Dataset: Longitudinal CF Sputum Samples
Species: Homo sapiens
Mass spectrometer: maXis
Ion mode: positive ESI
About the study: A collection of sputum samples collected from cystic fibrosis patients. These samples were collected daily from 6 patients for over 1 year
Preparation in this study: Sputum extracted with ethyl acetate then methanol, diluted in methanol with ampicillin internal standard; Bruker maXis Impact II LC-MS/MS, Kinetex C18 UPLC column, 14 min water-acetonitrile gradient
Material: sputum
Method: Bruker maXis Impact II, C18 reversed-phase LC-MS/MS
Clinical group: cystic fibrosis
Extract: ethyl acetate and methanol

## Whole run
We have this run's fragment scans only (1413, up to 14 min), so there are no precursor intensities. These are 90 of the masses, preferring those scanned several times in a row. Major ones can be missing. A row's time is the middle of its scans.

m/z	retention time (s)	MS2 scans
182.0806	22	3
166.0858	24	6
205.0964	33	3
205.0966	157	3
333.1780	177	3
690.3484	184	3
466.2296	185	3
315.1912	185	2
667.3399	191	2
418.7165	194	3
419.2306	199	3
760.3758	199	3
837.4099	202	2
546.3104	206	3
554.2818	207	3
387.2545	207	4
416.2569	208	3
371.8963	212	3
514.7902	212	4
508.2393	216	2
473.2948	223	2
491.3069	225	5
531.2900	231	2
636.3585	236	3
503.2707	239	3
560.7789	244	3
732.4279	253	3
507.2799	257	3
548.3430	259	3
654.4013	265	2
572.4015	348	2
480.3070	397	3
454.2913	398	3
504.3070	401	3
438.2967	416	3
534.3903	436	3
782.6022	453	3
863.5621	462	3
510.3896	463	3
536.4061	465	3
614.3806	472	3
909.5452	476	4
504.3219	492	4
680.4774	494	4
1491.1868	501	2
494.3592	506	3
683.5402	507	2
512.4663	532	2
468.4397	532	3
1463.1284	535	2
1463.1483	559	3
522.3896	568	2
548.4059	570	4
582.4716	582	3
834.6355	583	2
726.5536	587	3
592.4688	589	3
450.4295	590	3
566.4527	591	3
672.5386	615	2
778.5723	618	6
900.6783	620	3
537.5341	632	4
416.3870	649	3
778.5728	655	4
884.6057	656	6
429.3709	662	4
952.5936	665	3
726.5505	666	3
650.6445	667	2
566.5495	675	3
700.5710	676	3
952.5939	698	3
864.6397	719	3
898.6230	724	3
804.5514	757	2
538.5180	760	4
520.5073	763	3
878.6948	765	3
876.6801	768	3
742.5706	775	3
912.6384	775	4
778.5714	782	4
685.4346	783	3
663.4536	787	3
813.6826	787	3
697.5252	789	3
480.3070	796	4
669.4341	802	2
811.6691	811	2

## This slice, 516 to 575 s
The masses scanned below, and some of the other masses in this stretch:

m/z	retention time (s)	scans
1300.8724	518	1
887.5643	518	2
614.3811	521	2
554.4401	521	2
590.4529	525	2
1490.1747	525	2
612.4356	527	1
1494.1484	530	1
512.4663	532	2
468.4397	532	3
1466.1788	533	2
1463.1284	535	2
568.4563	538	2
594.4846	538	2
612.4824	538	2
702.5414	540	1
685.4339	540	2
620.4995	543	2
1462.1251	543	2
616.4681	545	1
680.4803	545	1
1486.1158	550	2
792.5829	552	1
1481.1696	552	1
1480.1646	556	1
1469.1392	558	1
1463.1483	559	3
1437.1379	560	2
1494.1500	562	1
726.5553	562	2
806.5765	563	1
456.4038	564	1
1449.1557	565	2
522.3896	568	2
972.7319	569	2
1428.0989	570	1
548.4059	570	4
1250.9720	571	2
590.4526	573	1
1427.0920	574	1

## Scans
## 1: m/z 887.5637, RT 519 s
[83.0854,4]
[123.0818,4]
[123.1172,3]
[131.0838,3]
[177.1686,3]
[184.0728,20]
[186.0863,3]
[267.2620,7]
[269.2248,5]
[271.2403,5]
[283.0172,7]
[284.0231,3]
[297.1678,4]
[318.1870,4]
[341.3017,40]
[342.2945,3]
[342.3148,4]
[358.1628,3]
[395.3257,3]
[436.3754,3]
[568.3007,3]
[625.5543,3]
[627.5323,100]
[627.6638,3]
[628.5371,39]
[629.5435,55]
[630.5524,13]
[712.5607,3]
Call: Tentatively the lipid PI 38:4 (C47H83O13P, [M+H]+).

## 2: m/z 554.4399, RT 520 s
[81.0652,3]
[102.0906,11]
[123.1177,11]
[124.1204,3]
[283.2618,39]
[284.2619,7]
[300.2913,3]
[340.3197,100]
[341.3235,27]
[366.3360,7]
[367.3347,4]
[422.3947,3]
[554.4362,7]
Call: Ion formula C32H60NO6+; adduct and structure open. Confidence 0.96. Class: Fatty Acyls.
Peak assignments:
  m/z 102.0906 C5H12NO+
  m/z 283.2618 C18H35O2+
  m/z 340.3197 C21H42NO2+
  m/z 366.3360 C23H44NO2+
  m/z 554.4362 C32H60NO6+ precursor

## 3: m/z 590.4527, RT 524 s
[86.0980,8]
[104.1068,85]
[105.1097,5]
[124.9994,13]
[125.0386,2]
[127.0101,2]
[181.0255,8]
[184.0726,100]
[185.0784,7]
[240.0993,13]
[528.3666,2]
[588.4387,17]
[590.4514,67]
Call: Tentatively the lipid LPC O-24:2 (C32H64NO6P, [M+H]+). Confidence 0.52.
Peak assignments:
  m/z 104.1068 C5H14NO+
  m/z 124.9994 C2H6O4P+
  m/z 181.0255 C5H10O5P+
  m/z 240.0993 C8H19NO5P+
  m/z 590.4514 C32H65NO6P+ precursor

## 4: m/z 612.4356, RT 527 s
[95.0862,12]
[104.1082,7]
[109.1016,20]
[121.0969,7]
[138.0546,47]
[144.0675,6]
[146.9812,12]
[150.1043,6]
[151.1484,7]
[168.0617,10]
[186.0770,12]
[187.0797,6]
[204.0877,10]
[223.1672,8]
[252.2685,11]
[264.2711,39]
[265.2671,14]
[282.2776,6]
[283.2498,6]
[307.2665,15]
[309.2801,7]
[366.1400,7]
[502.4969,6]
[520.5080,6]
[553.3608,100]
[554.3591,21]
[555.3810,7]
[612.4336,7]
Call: Appears at about the same time as scan 3, and the two masses fit one molecule, C32H64NO6P, as [M+H]+ there and [M+Na]+ here. Tentatively the lipid LPC O-24:2 (C32H64NO6P, [M+Na]+). Another ion of the same compound would help confirm this. Confidence 0.83.
Peak assignments:
  m/z 95.0862 C7H11+
  m/z 109.1016 C8H13+
  m/z 138.0546 C7H8NO2+
  m/z 146.9812 C2H5NaO4P+
  m/z 151.1484 C11H19+
  m/z 223.1672 C12H24NaO2+
  m/z 252.2685 C17H34N+
  m/z 282.2776 C18H36NO+
  m/z 553.3608 C29H55NaO6P+ loss of C3H9N
  m/z 612.4336 C32H64NNaO6P+ precursor

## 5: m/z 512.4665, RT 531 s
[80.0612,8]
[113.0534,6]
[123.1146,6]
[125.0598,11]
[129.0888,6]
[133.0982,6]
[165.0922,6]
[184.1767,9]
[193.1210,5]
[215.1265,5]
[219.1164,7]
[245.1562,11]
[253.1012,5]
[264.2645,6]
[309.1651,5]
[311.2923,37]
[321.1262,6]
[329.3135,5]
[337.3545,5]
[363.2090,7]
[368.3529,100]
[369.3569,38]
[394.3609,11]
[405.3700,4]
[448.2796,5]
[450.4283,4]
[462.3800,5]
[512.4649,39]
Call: Tentative composition C31H62NO4+.

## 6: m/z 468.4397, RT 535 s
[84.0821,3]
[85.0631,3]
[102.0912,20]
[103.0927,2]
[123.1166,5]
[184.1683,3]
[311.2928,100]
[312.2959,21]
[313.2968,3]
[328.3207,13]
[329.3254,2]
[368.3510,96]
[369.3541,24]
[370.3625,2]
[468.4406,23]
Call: Tentatively CCCCCCCCCCCCCCCCCC(=O)OCCN1C(C)(C)CC(O)CC1(C)C or a related isomer (C29H57NO3, [M+H]+). Confidence 0.63. Class: Fatty Acyls.
Peak assignments:
  m/z 102.0912 C5H12NO+
  m/z 123.1166 C9H15+
  m/z 311.2928 C20H39O2+
  m/z 328.3207 C20H42NO2+
  m/z 368.3510 C23H46NO2+
  m/z 468.4406 C29H58NO3+ precursor

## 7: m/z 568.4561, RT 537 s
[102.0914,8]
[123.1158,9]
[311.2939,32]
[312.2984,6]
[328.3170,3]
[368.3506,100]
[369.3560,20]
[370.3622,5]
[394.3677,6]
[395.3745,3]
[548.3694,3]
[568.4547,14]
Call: Ion C33H62NO6+, likely [M+H]+ of C33H61NO6; structure open. Confidence 0.84.
Candidates for C33H61NO6 [M+H]+, with the chance of each:
  CCCCCCCCCCCCCCCCCC(=O)OCCN1C(C)(C)CC(OC(=O)CCC(=O)O)CC1(C)C (in silico) 21%
  not listed 79%
Peak assignments:
  m/z 102.0914 C5H12NO+
  m/z 123.1158 C9H15+
  m/z 311.2939 C20H39O2+
  m/z 368.3506 C23H46NO2+
  m/z 394.3677 C25H48NO2+
  m/z 568.4547 C33H62NO6+ precursor

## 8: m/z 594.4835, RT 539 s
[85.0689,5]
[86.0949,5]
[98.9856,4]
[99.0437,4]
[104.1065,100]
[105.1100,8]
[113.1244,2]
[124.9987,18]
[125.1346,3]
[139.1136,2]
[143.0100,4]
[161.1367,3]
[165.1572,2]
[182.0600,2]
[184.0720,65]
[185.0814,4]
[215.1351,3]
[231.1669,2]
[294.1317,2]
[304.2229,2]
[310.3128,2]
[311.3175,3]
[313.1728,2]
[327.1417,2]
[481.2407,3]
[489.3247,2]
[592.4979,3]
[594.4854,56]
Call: Ion C32H69NO6P+, likely [M+H]+ of C32H68NO6P; structure open. Confidence 0.94. Class: Glycerophospholipids.
Peak assignments:
  m/z 104.1065 C5H14NO+
  m/z 124.9987 C2H6O4P+
  m/z 594.4854 C32H69NO6P+ precursor

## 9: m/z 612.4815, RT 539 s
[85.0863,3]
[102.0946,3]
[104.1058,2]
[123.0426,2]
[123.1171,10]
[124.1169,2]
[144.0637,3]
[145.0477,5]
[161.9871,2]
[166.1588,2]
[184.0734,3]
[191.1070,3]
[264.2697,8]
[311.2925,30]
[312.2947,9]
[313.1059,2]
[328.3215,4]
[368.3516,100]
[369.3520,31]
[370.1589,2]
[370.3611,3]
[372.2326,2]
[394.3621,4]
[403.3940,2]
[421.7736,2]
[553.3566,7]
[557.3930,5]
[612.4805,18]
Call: Tentatively the lipid HexCer 29:1;O2 (C35H67NO8, [M+H-H2O]+). Confidence 0.59.
Peak assignments:
  m/z 123.1171 C9H15+
  m/z 311.2925 C20H39O2+
  m/z 368.3516 C23H46NO2+
  m/z 612.4805 C35H66NO7+ precursor

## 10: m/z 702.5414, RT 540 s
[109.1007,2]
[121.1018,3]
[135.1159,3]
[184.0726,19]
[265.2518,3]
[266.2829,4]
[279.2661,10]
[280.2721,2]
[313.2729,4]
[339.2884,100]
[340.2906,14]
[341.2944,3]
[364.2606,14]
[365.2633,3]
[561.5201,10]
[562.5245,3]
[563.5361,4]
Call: Ion formula C39H77NO7P+; adduct and structure open. Confidence 1.00. Class: Glycerophospholipids.
Peak assignments:
  m/z 266.2829 C18H36N+
  m/z 339.2884 C21H39O3+
  m/z 364.2606 C18H39NO4P+

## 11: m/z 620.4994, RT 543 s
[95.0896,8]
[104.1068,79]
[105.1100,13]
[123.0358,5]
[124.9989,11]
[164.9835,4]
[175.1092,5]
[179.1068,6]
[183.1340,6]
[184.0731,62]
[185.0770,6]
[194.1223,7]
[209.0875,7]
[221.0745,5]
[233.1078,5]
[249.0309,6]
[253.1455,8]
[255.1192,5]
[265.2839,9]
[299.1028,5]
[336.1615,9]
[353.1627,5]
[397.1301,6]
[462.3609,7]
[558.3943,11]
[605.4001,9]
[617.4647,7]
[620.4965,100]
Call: Likely the lipid LPC O-26:1 (C34H70NO6P, [M+H]+). Confidence 0.75.
Peak assignments:
  m/z 104.1068 C5H14NO+
  m/z 124.9989 C2H6O4P+
  m/z 179.1068 C11H15O2+
  m/z 620.4965 C34H71NO6P+ precursor

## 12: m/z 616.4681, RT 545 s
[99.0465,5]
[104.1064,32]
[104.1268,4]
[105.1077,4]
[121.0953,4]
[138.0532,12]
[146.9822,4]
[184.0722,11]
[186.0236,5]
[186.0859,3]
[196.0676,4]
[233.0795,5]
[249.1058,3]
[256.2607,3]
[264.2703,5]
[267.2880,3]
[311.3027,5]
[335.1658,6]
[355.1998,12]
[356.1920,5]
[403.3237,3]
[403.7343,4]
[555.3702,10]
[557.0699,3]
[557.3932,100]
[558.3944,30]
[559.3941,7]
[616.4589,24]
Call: Likely the lipid LPC O-24:0 (C32H68NO6P, [M+Na]+). Confidence 0.72.
Peak assignments:
  m/z 104.1064 C5H14NO+
  m/z 146.9822 C2H5NaO4P+
  m/z 557.3932 C29H59NaO6P+ loss of C3H9N
  m/z 616.4589 C32H68NNaO6P+ precursor

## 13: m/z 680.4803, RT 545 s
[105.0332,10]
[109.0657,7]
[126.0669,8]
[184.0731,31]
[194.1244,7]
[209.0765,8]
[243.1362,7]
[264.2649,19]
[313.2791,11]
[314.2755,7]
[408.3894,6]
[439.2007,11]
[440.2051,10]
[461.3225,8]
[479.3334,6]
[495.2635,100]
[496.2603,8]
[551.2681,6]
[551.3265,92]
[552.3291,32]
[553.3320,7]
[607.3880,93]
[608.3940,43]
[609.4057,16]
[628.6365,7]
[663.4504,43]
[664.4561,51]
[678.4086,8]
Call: Tentative composition C42H67NO4P+. Confidence 0.86. Class: Organic phosphoric acids and derivatives.
Peak assignments:
  m/z 105.0332 C7H5O+
  m/z 439.2007 C26H32O4P+
  m/z 495.2635 C30H40O4P+
  m/z 496.2603 C29H39NO4P+
  m/z 551.3265 C34H48O4P+
  m/z 607.3880 C38H56O4P+ loss of C4H11N
  m/z 609.4057 C38H58O4P+ loss of C4H9N
  m/z 663.4504 C42H64O4P+ loss of NH3

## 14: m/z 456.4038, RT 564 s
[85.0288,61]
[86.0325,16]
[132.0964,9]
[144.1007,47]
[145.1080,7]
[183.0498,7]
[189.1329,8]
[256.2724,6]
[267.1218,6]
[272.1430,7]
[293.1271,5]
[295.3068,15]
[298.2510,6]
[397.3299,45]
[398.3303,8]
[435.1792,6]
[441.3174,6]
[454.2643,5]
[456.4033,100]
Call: Lipid: CAR 20:0 (C27H53NO4, [M+H]+).
Peak assignments:
  m/z 85.0288 C4H5O2+
  m/z 144.1007 C7H14NO2+
  m/z 397.3299 C24H45O4+ loss of C3H9N
  m/z 456.4033 C27H54NO4+ precursor

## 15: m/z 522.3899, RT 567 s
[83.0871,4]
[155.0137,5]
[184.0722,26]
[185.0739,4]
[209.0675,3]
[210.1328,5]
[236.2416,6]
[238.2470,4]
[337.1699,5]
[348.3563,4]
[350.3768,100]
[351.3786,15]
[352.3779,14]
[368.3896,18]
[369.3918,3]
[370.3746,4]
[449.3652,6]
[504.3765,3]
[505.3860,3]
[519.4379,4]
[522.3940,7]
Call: Tentatively the lipid LPE O-22:1 (C27H56NO6P, [M+H]+). A better scan would help confirm this. Confidence 0.55.
Peak assignments:
  m/z 350.3768 C24H48N+
  m/z 522.3940 C27H57NO6P+ precursor

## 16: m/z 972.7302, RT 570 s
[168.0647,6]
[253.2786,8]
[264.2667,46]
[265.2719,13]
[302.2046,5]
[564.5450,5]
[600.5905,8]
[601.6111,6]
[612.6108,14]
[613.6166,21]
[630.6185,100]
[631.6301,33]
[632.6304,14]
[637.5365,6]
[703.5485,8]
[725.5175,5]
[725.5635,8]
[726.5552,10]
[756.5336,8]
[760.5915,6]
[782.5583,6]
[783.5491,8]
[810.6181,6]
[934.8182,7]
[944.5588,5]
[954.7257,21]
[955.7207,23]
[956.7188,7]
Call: Ion C54H102NO13+, likely [M+H]+ of C54H101NO13; structure open.

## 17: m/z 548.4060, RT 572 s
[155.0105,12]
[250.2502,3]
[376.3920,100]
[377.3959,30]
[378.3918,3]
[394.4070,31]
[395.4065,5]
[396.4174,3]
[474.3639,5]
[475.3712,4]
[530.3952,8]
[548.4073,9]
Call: Likely the lipid LPE O-24:2 (C29H58NO6P, [M+H]+). Confidence 0.81.
Peak assignments:
  m/z 155.0105 C3H8O5P+
  m/z 376.3920 C26H50N+
  m/z 530.3952 C29H57NO5P+ loss of H2O
  m/z 548.4073 C29H59NO6P+ precursor

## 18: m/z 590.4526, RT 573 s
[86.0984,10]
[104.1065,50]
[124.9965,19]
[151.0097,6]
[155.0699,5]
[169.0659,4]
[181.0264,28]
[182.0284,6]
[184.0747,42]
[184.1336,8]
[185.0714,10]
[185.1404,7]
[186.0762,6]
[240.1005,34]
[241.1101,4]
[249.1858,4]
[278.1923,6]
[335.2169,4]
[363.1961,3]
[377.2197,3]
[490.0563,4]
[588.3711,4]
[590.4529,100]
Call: Ion C32H65NO6P+, likely [M+H]+ of C32H64NO6P; structure open. Confidence 0.88. Class: Glycerophospholipids.
Peak assignments:
  m/z 104.1065 C5H14NO+
  m/z 155.0699 C8H11O3+
  m/z 181.0264 C5H10O5P+
  m/z 184.1336 C10H18NO2+
  m/z 590.4529 C32H65NO6P+ precursor

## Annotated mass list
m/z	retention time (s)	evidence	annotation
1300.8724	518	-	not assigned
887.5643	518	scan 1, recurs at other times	tentatively PI 38:4, C47H83O13P [M+H]+ (perhaps background, or a peak's tail)
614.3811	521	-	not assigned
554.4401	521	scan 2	C32H60NO6+
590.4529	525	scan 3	tentatively LPC O-24:2, C32H64NO6P [M+H]+
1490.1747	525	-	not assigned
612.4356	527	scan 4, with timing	probably [M+Na]+ of the molecule that gives 590.4529 (tentatively LPC O-24:2)
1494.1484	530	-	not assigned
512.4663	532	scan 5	tentatively C31H62NO4+
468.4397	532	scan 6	tentatively CCCCCCCCCCCCCCCCCC(=O)OCCN1C(C)(C)CC(O)CC1(C)C or an isomer, C29H57NO3 [M+H]+, usually a lab contaminant
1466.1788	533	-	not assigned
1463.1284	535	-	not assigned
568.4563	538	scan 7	probably C33H61NO6 [M+H]+
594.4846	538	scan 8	probably C32H68NO6P [M+H]+
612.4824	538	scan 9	tentatively HexCer 29:1;O2, C35H67NO8 [M+H-H2O]+
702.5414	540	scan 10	C39H77NO7P+
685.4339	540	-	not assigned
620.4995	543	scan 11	likely LPC O-26:1, C34H70NO6P [M+H]+
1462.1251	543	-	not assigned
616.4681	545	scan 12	likely LPC O-24:0, C32H68NO6P [M+Na]+
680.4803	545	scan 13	tentatively C42H67NO4P+
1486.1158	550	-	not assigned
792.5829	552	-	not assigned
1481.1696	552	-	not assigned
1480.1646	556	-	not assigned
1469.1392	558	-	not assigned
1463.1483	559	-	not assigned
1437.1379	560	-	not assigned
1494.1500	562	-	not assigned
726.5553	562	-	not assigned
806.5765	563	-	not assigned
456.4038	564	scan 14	CAR 20:0, C27H53NO4 [M+H]+
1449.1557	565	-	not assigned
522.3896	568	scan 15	tentatively LPE O-22:1, C27H56NO6P [M+H]+
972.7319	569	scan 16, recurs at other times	probably C54H101NO13 [M+H]+ (perhaps background, or a peak's tail)
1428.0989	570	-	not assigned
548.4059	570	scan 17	likely LPE O-24:2, C29H58NO6P [M+H]+
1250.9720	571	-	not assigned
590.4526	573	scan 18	probably C32H64NO6P [M+H]+
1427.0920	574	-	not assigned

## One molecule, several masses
- At 525 s, 2 masses probably come from one molecule, tentatively LPC O-24:2 (C32H64NO6P): 590.4529 [M+H]+ and 612.4356 [M+Na]+.